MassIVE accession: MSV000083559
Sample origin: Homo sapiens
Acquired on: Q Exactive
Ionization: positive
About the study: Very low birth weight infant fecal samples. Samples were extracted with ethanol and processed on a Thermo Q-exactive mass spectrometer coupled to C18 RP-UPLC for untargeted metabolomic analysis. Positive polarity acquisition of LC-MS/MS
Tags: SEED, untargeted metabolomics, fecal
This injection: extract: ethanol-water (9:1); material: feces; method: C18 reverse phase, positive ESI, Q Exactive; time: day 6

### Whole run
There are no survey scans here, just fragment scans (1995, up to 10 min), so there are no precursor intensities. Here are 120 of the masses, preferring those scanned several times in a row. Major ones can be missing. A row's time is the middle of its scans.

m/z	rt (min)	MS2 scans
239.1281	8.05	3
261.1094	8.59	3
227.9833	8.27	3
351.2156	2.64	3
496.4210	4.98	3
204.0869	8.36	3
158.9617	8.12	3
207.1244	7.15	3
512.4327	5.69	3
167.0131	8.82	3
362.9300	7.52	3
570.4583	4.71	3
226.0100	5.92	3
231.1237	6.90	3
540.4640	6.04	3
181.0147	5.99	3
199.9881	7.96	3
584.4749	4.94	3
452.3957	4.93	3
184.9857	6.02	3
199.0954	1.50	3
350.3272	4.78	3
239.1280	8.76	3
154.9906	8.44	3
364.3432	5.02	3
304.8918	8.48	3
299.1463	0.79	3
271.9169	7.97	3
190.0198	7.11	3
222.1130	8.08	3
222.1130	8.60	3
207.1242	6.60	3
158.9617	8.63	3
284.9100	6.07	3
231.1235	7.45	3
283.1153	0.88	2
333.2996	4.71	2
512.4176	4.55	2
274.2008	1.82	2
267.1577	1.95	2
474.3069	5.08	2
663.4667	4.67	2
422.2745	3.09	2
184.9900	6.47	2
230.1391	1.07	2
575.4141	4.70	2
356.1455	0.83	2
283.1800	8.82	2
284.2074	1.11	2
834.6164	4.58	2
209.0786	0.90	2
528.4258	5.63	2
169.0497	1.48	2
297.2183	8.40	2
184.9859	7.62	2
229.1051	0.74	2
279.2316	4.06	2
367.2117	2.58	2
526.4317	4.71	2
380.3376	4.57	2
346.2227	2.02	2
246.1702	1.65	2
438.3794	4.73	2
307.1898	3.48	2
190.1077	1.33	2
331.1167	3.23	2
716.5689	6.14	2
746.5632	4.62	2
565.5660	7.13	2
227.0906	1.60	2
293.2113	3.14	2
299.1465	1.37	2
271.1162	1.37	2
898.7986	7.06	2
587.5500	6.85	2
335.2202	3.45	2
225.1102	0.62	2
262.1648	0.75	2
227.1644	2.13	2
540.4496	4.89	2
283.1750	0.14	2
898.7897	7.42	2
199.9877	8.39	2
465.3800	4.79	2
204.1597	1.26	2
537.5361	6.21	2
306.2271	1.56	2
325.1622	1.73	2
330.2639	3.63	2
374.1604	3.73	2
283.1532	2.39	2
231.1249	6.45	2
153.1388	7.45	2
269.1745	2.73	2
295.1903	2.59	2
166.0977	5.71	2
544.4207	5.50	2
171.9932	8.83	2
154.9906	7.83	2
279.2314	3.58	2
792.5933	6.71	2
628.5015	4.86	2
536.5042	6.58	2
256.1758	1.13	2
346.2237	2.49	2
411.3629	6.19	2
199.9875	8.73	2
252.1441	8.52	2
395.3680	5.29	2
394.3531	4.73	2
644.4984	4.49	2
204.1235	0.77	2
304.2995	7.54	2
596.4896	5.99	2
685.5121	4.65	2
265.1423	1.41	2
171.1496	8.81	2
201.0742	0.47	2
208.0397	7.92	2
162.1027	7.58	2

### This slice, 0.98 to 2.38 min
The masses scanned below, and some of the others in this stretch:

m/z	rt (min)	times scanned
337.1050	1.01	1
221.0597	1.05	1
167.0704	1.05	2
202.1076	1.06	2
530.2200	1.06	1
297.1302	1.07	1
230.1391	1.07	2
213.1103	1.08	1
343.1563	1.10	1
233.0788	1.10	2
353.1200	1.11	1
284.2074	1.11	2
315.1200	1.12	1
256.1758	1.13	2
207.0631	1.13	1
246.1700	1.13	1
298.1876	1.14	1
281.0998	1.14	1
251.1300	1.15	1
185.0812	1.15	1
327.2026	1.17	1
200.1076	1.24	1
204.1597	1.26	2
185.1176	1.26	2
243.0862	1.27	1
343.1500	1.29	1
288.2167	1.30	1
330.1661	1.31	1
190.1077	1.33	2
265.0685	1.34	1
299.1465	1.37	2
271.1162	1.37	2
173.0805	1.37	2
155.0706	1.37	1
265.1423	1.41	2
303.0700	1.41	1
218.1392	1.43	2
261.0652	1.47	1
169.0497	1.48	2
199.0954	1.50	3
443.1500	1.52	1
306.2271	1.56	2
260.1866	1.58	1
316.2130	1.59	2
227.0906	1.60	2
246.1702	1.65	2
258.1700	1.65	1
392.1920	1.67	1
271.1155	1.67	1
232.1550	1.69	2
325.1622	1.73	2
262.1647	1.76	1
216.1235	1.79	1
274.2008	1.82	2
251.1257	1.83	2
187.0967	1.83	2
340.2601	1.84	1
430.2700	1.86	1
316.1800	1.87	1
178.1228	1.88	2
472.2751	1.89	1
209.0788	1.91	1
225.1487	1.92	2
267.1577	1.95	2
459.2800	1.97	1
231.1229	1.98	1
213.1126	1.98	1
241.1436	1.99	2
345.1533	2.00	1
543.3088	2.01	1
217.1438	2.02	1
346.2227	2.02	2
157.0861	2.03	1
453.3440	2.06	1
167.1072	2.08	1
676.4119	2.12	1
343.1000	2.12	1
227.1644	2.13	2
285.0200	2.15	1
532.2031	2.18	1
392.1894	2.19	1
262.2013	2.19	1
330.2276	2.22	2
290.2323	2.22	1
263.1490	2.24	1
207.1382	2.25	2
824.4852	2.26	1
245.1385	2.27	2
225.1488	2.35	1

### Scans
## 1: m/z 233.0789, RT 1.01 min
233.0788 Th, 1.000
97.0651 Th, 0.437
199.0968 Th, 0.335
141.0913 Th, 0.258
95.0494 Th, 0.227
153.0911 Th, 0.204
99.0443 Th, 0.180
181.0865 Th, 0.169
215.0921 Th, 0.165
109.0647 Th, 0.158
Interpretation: Ion formula probably C11H14NaO4+. This scan alone may not settle the call.
Annotated peaks: 95.0494 C6H7O+ (loss of C5H7NaO3); 97.0651 C6H9O+ (loss of C5H5NaO3); 99.0443 C5H7O2+ (loss of C6H7NaO2); 109.0647 C7H9O+ (loss of C4H5NaO3); 141.0913 C8H13O2+ (loss of C3HNaO2); 153.0911 C9H13O2+ (loss of C2HNaO2); 181.0865 C10H13O3+ (loss of CHNaO); 233.0788 precursor

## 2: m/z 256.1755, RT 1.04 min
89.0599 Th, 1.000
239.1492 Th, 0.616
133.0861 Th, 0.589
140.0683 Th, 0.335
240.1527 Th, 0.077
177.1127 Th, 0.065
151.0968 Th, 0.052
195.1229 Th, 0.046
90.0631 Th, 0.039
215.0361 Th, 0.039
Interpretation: Likely pentaethylene glycol, OCCOCCOCCOCCOCCO (C10H22O6, [M+NH4]+).
Structure candidates for C10H22O6 [M+NH4]+, most likely first: pentaethylene glycol, OCCOCCOCCOCCOCCO: 0.89; not listed: 0.11
Annotated peaks: 89.0599 C4H9O2+ (*CCOCCO); 133.0861 C6H13O3+ (*CCOCCOCCO); 151.0968 C6H15O4+ (*OCCOCCOCCO); 177.1127 C8H17O4+ (*CCOCCOCCOCCO); 195.1229 C8H19O5+ (*OCCOCCOCCOCCO); 239.1492 C10H23O6+ (loss of NH3)

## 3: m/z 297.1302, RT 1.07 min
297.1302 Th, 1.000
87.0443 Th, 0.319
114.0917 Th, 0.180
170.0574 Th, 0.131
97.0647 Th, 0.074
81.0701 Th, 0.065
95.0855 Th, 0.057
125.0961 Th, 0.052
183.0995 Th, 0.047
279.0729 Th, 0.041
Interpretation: Ion formula probably C13H22NaO6+. The call may need more than this one scan.
Annotated peaks: 81.0701 C6H9+; 87.0443 C4H7O2+; 95.0855 C7H11+; 97.0647 C6H9O+; 125.0961 C8H13O+ (loss of C5H9NaO5); 170.0574 C8H10O4+•; 183.0995 C8H16NaO3+ (loss of C5H6O3); 297.1302 precursor

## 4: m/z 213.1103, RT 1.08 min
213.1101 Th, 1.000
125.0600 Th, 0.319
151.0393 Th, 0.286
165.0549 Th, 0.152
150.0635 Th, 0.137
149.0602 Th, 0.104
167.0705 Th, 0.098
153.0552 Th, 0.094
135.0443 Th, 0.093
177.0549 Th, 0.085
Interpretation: Ion formula probably C9H18NaO4+. The call may need more than this one scan.

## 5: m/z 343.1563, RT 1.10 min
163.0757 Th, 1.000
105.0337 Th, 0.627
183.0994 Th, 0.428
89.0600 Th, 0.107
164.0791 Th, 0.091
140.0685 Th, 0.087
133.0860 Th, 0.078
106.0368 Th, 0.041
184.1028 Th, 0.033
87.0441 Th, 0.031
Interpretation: Tentatively Di(propylene glycol) dibenzoate, CC(COCC(C)OC(=O)c1ccccc1)OC(=O)c1ccccc1 (C20H22O5, [M+H]+).
Structure candidates for C20H22O5 [M+H]+, most likely first: Di(propylene glycol) dibenzoate, CC(COCC(C)OC(=O)c1ccccc1)OC(=O)c1ccccc1: 0.57; 2-(2-benzoyloxypropoxy)propyl benzoate, CC(COC(=O)c1ccccc1)OCC(C)OC(=O)c1ccccc1: 0.20; 3-(3-benzoyloxypropoxy)propyl benzoate, O=C(OCCCOCCCOC(=O)c1ccccc1)c1ccccc1: 0.06; 2-(1-benzoyloxypropan-2-yloxy)propyl benzoate, CC(COC(=O)c1ccccc1)OC(C)COC(=O)c1ccccc1: 0.06; not listed: 0.11
Annotated peaks: 105.0337 C7H5O+; 163.0757 C10H11O2+ (loss of C10H12O3)

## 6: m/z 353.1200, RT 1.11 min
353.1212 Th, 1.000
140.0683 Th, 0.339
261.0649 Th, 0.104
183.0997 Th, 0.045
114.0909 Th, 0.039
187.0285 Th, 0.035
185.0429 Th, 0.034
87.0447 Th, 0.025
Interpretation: Ion formula probably C15H22NaO8+. This scan alone may not settle the call.

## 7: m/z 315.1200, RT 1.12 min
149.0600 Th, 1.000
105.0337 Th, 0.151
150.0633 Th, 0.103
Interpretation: Tentative formulas, best first: C13H19N2O7+, score 0.18. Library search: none.

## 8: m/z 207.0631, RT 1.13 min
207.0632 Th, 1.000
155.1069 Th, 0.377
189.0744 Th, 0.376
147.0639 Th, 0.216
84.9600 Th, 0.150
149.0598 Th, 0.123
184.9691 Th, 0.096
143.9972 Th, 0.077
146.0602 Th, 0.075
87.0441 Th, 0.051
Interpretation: The ion is C9H12NaO4+. Another ion of the same compound would help confirm this.

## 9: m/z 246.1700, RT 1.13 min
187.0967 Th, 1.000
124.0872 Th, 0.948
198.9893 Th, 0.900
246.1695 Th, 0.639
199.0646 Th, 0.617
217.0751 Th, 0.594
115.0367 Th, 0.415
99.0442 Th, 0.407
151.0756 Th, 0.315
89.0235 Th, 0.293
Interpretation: Ion C12H24NO4+, likely [M]+ of C12H24NO4; structure open.

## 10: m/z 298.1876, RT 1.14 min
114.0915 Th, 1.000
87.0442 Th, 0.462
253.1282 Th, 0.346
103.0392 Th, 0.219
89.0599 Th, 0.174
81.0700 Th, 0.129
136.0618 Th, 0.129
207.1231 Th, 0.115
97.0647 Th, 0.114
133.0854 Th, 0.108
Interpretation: Ion formula probably C12H28NO7+. This scan alone may not settle the call.
Annotated peaks: 81.0700 C6H9+; 87.0442 C4H7O2+; 89.0599 C4H9O2+; 97.0647 C6H9O+; 103.0392 C4H7O3+; 133.0854 C6H13O3+ (loss of C6H15NO4); 207.1231 C9H19O5+ (loss of C3H9NO2); 253.1282 C10H21O7+ (loss of C2H7N)

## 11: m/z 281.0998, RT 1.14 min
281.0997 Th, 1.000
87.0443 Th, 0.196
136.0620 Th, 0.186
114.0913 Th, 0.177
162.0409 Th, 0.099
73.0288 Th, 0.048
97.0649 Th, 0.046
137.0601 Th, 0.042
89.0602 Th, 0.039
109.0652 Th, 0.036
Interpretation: Ion formula probably C12H18NaO6+. This scan alone may not settle the call.
Annotated peaks: 73.0288 C3H5O2+; 87.0443 C4H7O2+ (loss of C8H11NaO4); 89.0602 C4H9O2+ (loss of C8H9NaO4); 97.0649 C6H9O+ (loss of C6H9NaO5); 109.0652 C7H9O+ (loss of C5H9NaO5); 137.0601 C8H9O2+ (loss of C4H9NaO4); 281.0997 precursor

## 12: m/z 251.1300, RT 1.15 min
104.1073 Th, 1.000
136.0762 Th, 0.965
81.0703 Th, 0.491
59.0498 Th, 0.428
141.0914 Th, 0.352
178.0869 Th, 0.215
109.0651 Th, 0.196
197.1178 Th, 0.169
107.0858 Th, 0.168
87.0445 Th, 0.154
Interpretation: Fragments with one fitting formula: 141.0914 C8H13O2+, 109.0651 C7H9O+, 107.0858 C8H11+, 87.0445 C4H7O2+, 81.0703 C6H9+, 59.0498 C3H7O+. Formula: undetermined. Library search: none.

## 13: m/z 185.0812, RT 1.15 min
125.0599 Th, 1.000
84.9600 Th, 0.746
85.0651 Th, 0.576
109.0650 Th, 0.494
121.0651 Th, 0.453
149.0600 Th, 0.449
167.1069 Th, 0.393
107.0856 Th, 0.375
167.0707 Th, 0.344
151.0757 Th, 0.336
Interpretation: Ion C9H13O4+, likely [M+H]+ of C9H12O4; structure open.
Annotated peaks: 85.0651 C5H9O+ (loss of C4H4O3); 107.0856 C8H11+ (loss of CH2O4); 109.0650 C7H9O+ (loss of C2H4O3); 121.0651 C8H9O+ (loss of CH2O2 + H2O); 125.0599 C7H9O2+ (loss of C2H4O2); 149.0600 C9H9O2+ (loss of 2 H2O); 167.0707 C9H11O3+ (loss of H2O)

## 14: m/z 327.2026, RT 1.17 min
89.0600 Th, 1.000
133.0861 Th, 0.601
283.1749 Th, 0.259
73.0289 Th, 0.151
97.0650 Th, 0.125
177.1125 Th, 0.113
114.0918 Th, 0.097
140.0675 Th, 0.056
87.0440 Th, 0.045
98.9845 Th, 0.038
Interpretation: Tentatively heptaethylene glycol, OCCOCCOCCOCCOCCOCCOCCO (C14H30O8, [M+H]+).
Structure candidates for C14H30O8 [M+H]+, most likely first: heptaethylene glycol, OCCOCCOCCOCCOCCOCCOCCO: 0.58; not listed: 0.42
Annotated peaks: 73.0289 C3H5O2+; 87.0440 C4H7O2+; 89.0600 C4H9O2+; 97.0650 C6H9O+; 133.0861 C6H13O3+ (loss of C8H18O5); 177.1125 C8H17O4+ (loss of C6H14O4); 283.1749 C12H27O7+ (loss of C2H4O)

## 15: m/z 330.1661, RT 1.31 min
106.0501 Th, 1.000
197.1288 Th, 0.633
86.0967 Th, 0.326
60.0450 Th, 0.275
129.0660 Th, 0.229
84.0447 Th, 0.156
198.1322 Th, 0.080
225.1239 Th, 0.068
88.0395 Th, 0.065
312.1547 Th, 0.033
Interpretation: The ion is C14H24N3O6+.
Structure candidates, most likely first: Glu-Leu-Ser, CC(C)CC(NC(=O)C(N)CCC(=O)O)C(=O)NC(CO)C(=O)O as [M+H-H2O]+: 0.12; CC(C)CC(NC(=O)C1CCC(=O)N1)C(=O)NC(CO)C(=O)O as [M+H]+ (in silico): 0.07; Glu-Ile-Ser, CCC(C)C(NC(=O)C(N)CCC(=O)O)C(=O)NC(CO)C(=O)O as [M+H-H2O]+: 0.04; not listed: 0.77
Annotated peaks: 60.0450 C2H6NO+; 84.0447 C4H6NO+; 86.0967 C5H12N+; 88.0395 C3H6NO2+; 106.0501 C3H8NO3+; 129.0660 C5H9N2O2+; 197.1288 C10H17N2O2+ (loss of C4H7NO4); 225.1239 C11H17N2O3+ (loss of C3H7NO3)

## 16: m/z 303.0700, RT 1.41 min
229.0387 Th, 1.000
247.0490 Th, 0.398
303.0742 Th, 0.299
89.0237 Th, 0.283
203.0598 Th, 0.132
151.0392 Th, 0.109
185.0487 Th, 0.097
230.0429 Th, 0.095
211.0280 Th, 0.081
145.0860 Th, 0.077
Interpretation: Fragments with one fitting formula: 145.0860 C7H13O3+, 89.0237 C3H5O3+. Formula: undetermined. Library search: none.

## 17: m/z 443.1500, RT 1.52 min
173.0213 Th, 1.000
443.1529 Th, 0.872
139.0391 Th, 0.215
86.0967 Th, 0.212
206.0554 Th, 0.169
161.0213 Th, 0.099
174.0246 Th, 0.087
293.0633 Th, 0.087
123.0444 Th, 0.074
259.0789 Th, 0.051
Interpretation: Fragments with one fitting formula: 139.0391 C7H7O3+, 123.0444 C7H7O2+, 86.0967 C5H12N+. Formula: undetermined. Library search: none.

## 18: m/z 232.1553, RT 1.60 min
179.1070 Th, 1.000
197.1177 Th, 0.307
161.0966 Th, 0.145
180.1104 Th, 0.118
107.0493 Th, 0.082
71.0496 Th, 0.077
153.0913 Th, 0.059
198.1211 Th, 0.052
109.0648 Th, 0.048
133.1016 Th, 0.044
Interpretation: Ion C11H22NO4+, likely [M+NH4]+ of C11H18O4; structure open.
Annotated peaks: 71.0496 C4H7O+ (loss of C7H15NO3); 107.0493 C7H7O+; 109.0648 C7H9O+; 133.1016 C10H13+; 153.0913 C9H13O2+; 161.0966 C11H13O+; 179.1070 C11H15O2+ (loss of 2 H2O + NH3); 197.1177 C11H17O3+ (loss of H2O + NH3)

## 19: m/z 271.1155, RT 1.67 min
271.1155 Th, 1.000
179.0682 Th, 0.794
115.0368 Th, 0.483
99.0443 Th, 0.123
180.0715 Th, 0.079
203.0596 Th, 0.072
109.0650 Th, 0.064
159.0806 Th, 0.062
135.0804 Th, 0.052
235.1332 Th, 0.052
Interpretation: Ion C11H20NaO6+, likely [M+Na]+ of C11H20O6; structure open.
Annotated peaks: 99.0443 C5H7O2+ (loss of C6H13NaO4); 109.0650 C7H9O+; 115.0368 C3H8NaO3+ (loss of C8H12O3); 135.0804 C9H11O+; 179.0682 C8H12NaO3+ (loss of C3H8O3); 271.1155 precursor

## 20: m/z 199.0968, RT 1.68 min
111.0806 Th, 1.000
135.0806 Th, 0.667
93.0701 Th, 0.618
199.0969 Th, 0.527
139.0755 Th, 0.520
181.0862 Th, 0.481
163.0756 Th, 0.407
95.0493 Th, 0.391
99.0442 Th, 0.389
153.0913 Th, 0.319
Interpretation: The ion is C10H15O4+.
Annotated peaks: 93.0701 C7H9+ (loss of C3H6O4); 95.0493 C6H7O+ (loss of C4H8O3); 99.0442 C5H7O2+ (loss of C5H8O2); 111.0806 C7H11O+ (loss of C3H4O3); 135.0806 C9H11O+ (loss of CH2O2 + H2O); 139.0755 C8H11O2+ (loss of C2H4O2); 153.0913 C9H13O2+ (loss of CH2O2); 163.0756 C10H11O2+ (loss of 2 H2O); 181.0862 C10H13O3+ (loss of H2O); 199.0969 precursor

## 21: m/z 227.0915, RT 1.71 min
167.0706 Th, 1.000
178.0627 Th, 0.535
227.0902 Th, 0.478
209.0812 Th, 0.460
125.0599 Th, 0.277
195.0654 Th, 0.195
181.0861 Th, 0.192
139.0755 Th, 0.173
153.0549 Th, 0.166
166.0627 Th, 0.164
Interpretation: The ion is C11H15O5+.
Annotated peaks: 125.0599 C7H9O2+ (loss of C4H6O3); 139.0755 C8H11O2+ (loss of C3H4O3); 153.0549 C8H9O3+ (loss of C3H6O2); 166.0627 C9H10O3+•; 167.0706 C9H11O3+ (loss of C2H4O2); 178.0627 C10H10O3+•; 181.0861 C10H13O3+ (loss of CH2O2); 195.0654 C10H11O4+ (loss of CH4O); 209.0812 C11H13O4+ (loss of H2O); 227.0902 precursor

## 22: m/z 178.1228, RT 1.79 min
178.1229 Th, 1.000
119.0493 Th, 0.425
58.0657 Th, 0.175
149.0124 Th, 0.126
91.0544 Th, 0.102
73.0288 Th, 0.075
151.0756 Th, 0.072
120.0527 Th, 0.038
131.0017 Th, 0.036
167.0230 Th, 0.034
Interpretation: The ion is C11H16NO+.
Structure candidates for C11H16NO [M]+, most likely first: (2-formylphenyl)methyl-trimethylazanium, C[N+](C)(C)Cc1ccccc1C=O: 0.16; trimethyl(phenacyl)azanium, C[N+](C)(C)CC(=O)c1ccccc1: 0.09; (3-formylphenyl)methyl-trimethylazanium, C[N+](C)(C)Cc1cccc(C=O)c1: 0.06; not listed: 0.69
Annotated peaks: 58.0657 C3H8N+ (loss of C8H8O); 91.0544 C7H7+ (loss of C4H9NO); 119.0493 C8H7O+ (loss of C3H9N); 178.1229 precursor

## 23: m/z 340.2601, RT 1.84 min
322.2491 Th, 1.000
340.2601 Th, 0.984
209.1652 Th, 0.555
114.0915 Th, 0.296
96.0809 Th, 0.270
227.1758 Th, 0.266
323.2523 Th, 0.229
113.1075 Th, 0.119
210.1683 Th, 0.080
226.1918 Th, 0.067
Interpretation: The ion is C18H34N3O3+.
Annotated peaks: 96.0809 C6H10N+; 113.1075 C6H13N2+; 114.0915 C6H12NO+; 209.1652 C12H21N2O+ (loss of C6H13NO2); 226.1918 C12H24N3O+ (loss of C6H10O2); 227.1758 C12H23N2O2+ (loss of C6H11NO); 322.2491 C18H32N3O2+ (loss of H2O); 340.2601 precursor

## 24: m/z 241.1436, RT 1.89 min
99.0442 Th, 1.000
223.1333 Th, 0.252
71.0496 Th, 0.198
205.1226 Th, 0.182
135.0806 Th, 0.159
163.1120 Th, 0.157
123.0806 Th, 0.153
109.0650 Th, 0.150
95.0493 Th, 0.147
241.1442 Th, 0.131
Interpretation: The ion is C13H21O4+.
Structure candidates for C13H20O4 [M+H]+, most likely first: tridecane-2,5,8,11-tetrone, CCC(=O)CCC(=O)CCC(=O)CCC(C)=O: 0.10; tridecane-2,5,8,12-tetrone, CC(=O)CCCC(=O)CCC(=O)CCC(C)=O: 0.06; tridecane-2,5,9,12-tetrone, CC(=O)CCC(=O)CCCC(=O)CCC(C)=O: 0.06; not listed: 0.78
Annotated peaks: 71.0496 C4H7O+ (loss of C9H14O3); 95.0493 C6H7O+ (loss of C7H14O3); 99.0442 C5H7O2+ (loss of C8H14O2); 109.0650 C7H9O+ (loss of C6H12O3); 123.0806 C8H11O+ (loss of C5H10O3); 135.0806 C9H11O+ (loss of C4H10O3); 163.1120 C11H15O+ (loss of C2H6O3); 205.1226 C13H17O2+ (loss of 2 H2O); 223.1333 C13H19O3+ (loss of H2O); 241.1442 precursor

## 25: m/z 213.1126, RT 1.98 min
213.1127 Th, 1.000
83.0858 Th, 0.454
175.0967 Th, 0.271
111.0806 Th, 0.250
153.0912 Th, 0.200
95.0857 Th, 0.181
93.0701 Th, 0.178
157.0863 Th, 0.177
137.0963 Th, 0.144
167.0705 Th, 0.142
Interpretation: The ion is C11H17O4+.
Annotated peaks: 83.0858 C6H11+ (loss of C5H6O4); 93.0701 C7H9+ (loss of C4H8O4); 95.0857 C7H11+ (loss of C4H6O4); 111.0806 C7H11O+ (loss of C4H6O3); 137.0963 C9H13O+ (loss of C2H4O3); 153.0912 C9H13O2+ (loss of C2H4O2); 157.0863 C8H13O3+ (loss of C3H4O); 167.0705 C9H11O3+ (loss of C2H6O); 175.0967 C8H15O4+ (loss of C3H2); 213.1127 precursor

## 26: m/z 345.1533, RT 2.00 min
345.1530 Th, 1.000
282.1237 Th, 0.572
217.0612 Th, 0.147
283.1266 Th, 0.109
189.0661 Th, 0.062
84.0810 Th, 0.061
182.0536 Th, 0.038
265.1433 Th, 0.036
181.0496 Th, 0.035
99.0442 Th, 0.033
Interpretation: Fragments with one fitting formula: 99.0442 C5H7O2+, 84.0810 C5H10N+. Formula: undetermined. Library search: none.

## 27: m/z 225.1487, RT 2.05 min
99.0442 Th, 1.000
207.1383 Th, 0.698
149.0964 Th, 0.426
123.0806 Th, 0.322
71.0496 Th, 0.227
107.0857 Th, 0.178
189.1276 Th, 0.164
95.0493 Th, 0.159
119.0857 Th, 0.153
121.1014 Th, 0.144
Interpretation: The ion is C13H21O3+.
Annotated peaks: 71.0496 C4H7O+ (loss of C9H14O2); 95.0493 C6H7O+ (loss of C7H14O2); 99.0442 C5H7O2+ (loss of C8H14O); 107.0857 C8H11+ (loss of C5H10O3); 119.0857 C9H11+ (loss of C4H10O3); 121.1014 C9H13+ (loss of C4H8O3); 123.0806 C8H11O+ (loss of C5H10O2); 149.0964 C10H13O+ (loss of C3H8O2); 189.1276 C13H17O+ (loss of 2 H2O); 207.1383 C13H19O2+ (loss of H2O)

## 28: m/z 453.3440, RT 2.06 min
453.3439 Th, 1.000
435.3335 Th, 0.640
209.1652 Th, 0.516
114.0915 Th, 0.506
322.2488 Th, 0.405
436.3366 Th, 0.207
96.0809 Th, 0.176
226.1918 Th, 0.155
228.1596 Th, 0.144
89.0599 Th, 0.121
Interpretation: The ion is C24H45N4O4+. Likely class: Lactams.
Annotated peaks: 96.0809 C6H10N+; 114.0915 C6H12NO+; 209.1652 C12H21N2O+; 226.1918 C12H24N3O+; 228.1596 C12H22NO3+; 322.2488 C18H32N3O2+ (loss of C6H13NO2); 435.3335 C24H43N4O3+ (loss of H2O); 453.3439 precursor

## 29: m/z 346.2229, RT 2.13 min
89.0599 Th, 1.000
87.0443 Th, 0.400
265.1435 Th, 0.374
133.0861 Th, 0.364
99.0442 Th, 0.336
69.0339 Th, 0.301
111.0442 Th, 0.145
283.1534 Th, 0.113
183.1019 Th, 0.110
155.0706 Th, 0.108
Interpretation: Ion C17H32NO6+, likely [M+NH4]+ of C17H28O6; structure open.
Annotated peaks: 69.0339 C4H5O+; 87.0443 C4H7O2+; 89.0599 C4H9O2+; 99.0442 C5H7O2+; 111.0442 C6H7O2+; 133.0861 C6H13O3+; 155.0706 C8H11O3+ (loss of C9H21NO3); 183.1019 C10H15O3+ (loss of C7H17NO3); 265.1435 C15H21O4+; 283.1534 C15H23O5+

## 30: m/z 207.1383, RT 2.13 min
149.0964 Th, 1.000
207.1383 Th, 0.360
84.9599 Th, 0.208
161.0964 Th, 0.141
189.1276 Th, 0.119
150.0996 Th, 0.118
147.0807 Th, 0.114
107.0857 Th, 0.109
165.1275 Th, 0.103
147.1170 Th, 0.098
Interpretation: The ion is C13H19O2+. May be an in-source fragment.
Annotated peaks: 107.0857 C8H11+ (loss of C5H8O2); 147.0807 C10H11O+ (loss of C3H8O); 147.1170 C11H15+ (loss of C2H4O2); 149.0964 C10H13O+ (loss of C3H6O); 161.0964 C11H13O+ (loss of C2H6O); 165.1275 C11H17O+ (loss of C2H2O); 189.1276 C13H17O+ (loss of H2O); 207.1383 precursor

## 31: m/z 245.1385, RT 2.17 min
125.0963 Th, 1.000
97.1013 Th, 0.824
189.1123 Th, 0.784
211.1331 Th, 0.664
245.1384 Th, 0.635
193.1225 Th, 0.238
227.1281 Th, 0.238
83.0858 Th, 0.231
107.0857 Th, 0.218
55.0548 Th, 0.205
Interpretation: The ion is C12H21O5+.
Annotated peaks: 55.0548 C4H7+ (loss of C8H14O5); 83.0858 C6H11+ (loss of C6H10O5); 97.1013 C7H13+ (loss of C5H8O5); 107.0857 C8H11+ (loss of C4H10O5); 125.0963 C8H13O+ (loss of C4H8O4); 189.1123 C9H17O4+ (loss of C3H4O); 227.1281 C12H19O4+ (loss of H2O); 245.1384 precursor

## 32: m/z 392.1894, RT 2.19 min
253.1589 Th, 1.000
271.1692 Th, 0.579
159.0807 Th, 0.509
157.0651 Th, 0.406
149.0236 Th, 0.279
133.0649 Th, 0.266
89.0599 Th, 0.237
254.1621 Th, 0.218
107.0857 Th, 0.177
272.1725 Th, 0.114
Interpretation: The ion is C21H30NO4S+.
Annotated peaks: 107.0857 C8H11+; 133.0649 C9H9O+; 149.0236 C8H5O3+; 157.0651 C11H9O+; 159.0807 C11H11O+; 253.1589 C18H21O+ (loss of C3H9NO3S); 271.1692 C18H23O2+ (loss of C3H7NO2S)

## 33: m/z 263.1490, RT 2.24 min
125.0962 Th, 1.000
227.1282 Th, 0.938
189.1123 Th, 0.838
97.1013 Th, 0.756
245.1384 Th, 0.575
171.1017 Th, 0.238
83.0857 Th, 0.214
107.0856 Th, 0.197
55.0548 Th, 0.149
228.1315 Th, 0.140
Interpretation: C12H22O6, [M+H]+: MG 9:1;O2 or an isomer (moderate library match).
Annotated peaks: 55.0548 C4H7+; 83.0857 C6H11+ (loss of C6H12O6); 97.1013 C7H13+ (loss of C5H10O6); 107.0856 C8H11+; 125.0962 C8H13O+ (loss of C4H10O5); 171.1017 C9H15O3+ (loss of C3H8O3); 189.1123 C9H17O4+ (loss of C3H6O2); 227.1282 C12H19O4+ (loss of 2 H2O); 245.1384 C12H21O5+ (loss of H2O)

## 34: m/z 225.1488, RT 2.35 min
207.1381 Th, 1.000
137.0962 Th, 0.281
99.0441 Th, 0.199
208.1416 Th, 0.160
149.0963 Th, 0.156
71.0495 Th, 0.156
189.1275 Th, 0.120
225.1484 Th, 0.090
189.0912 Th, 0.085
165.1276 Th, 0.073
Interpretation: The ion is C13H21O3+.
Annotated peaks: 71.0495 C4H7O+ (loss of C9H14O2); 99.0441 C5H7O2+ (loss of C8H14O); 137.0962 C9H13O+ (loss of C4H8O2); 149.0963 C10H13O+ (loss of C3H8O2); 165.1276 C11H17O+ (loss of C2H4O2); 189.1275 C13H17O+ (loss of 2 H2O); 207.1381 C13H19O2+ (loss of H2O); 225.1484 precursor

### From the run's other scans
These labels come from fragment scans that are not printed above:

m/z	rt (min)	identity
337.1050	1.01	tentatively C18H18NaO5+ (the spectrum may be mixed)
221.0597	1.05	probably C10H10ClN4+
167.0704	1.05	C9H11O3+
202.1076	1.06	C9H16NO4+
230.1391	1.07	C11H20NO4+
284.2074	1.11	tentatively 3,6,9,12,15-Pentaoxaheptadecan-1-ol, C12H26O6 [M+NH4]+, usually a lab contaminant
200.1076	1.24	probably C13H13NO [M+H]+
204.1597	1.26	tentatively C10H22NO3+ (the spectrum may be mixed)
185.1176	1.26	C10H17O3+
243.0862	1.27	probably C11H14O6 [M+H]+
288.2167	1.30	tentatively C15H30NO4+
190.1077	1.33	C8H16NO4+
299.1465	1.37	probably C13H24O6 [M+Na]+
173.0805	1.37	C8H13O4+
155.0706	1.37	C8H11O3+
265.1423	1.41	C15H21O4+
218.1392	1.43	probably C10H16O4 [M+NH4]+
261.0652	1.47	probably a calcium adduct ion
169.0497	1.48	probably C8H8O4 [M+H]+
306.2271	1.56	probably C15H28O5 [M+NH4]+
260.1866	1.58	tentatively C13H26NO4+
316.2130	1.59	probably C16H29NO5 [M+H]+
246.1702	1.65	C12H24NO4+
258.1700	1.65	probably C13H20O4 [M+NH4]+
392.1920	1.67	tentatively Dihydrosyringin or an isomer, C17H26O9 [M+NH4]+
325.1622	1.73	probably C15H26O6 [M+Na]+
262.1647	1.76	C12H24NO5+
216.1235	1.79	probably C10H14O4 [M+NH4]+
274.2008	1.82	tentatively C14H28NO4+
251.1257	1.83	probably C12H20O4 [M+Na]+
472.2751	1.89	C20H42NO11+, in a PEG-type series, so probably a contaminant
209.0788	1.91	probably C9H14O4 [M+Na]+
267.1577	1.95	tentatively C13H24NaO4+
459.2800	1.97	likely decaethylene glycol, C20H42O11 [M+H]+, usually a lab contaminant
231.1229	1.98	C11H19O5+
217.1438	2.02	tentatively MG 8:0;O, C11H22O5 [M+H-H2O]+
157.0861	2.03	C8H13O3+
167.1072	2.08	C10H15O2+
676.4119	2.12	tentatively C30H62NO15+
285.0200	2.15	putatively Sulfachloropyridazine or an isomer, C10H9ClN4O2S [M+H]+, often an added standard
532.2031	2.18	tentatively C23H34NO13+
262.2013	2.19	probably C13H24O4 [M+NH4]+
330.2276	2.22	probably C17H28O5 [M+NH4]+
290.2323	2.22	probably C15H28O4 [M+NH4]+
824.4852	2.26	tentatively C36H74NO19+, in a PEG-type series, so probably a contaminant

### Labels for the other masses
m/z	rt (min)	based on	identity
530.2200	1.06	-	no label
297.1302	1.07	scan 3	tentatively C13H22NaO6+
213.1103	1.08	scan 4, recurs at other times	tentatively C9H18NaO4+ (perhaps background, or a peak's tail)
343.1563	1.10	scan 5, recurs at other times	tentatively Di(propylene glycol) dibenzoate, C20H22O5 [M+H]+, usually a lab contaminant (perhaps background, or a peak's tail)
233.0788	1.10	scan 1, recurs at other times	tentatively C11H14NaO4+ (perhaps background, or a peak's tail)
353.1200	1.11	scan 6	tentatively C15H22NaO8+
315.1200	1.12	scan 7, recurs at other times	no label (perhaps background, or a peak's tail)
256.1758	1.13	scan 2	likely pentaethylene glycol, C10H22O6 [M+NH4]+, usually a lab contaminant
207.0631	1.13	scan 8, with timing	probably [M+Na]+ of the molecule that gives 185.0812 (C9H12O4)
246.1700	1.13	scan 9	probably C12H24NO4 [M]+
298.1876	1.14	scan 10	tentatively C12H28NO7+
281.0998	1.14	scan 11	tentatively C12H18NaO6+
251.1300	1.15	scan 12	no label
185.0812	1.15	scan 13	probably C9H12O4 [M+H]+
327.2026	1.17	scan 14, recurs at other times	tentatively heptaethylene glycol, C14H30O8 [M+H]+, usually a lab contaminant (perhaps background, or a peak's tail)
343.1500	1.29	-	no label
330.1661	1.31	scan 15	C14H24N3O6+
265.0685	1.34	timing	probably [M+Na]+ of the molecule that gives 243.0862 (C11H14O6)
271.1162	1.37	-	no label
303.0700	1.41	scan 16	no label
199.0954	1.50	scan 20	C10H15O4+
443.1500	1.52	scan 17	no label
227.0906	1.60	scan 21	C11H15O5+
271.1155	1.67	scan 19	probably C11H20O6 [M+Na]+
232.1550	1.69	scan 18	probably C11H18O4 [M+NH4]+
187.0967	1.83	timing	probably [M+H]+ of the molecule that gives 209.0788 (C9H14O4)
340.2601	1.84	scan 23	C18H34N3O3+
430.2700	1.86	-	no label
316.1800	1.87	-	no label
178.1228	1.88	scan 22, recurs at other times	C11H16NO+ (perhaps background, or a peak's tail)
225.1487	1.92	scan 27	C13H21O3+
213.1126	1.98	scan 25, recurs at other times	C11H17O4+ (perhaps background, or a peak's tail)
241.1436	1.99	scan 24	C13H21O4+
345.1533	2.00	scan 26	no label
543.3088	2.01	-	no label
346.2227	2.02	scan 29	probably C17H28O6 [M+NH4]+
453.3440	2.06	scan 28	C24H45N4O4+
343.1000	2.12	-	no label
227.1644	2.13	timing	probably [M+H-H2O]+ of the molecule that gives 262.2013 (C13H24O4)
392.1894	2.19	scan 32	C21H30NO4S+
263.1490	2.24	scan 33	tentatively MG 9:1;O2 or an isomer, C12H22O6 [M+H]+
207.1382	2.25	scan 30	C13H19O2+
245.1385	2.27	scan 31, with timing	probably [M+H-H2O]+ of the molecule that gives 263.1490 (tentatively MG 9:1;O2 or an isomer)
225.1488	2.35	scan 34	C13H21O3+

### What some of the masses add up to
- At 1.15 min, 2 masses probably come from one molecule, C9H12O4: 185.0812 [M+H]+ and 207.0631 [M+Na]+.
- At 1.27 min, 2 masses probably come from one molecule, C11H14O6: 243.0862 [M+H]+ and 265.0685 [M+Na]+.
- At 1.91 min, 2 masses probably come from one molecule, C9H14O4: 209.0788 [M+Na]+ and 187.0967 [M+H]+.
- At 2.19 min, 2 masses probably come from one molecule, C13H24O4: 262.2013 [M+NH4]+ and 227.1644 [M+H-H2O]+.
- At 2.24 min, 2 masses probably come from one molecule, tentatively MG 9:1;O2 or an isomer (C12H22O6): 263.1490 [M+H]+ and 245.1385 [M+H-H2O]+.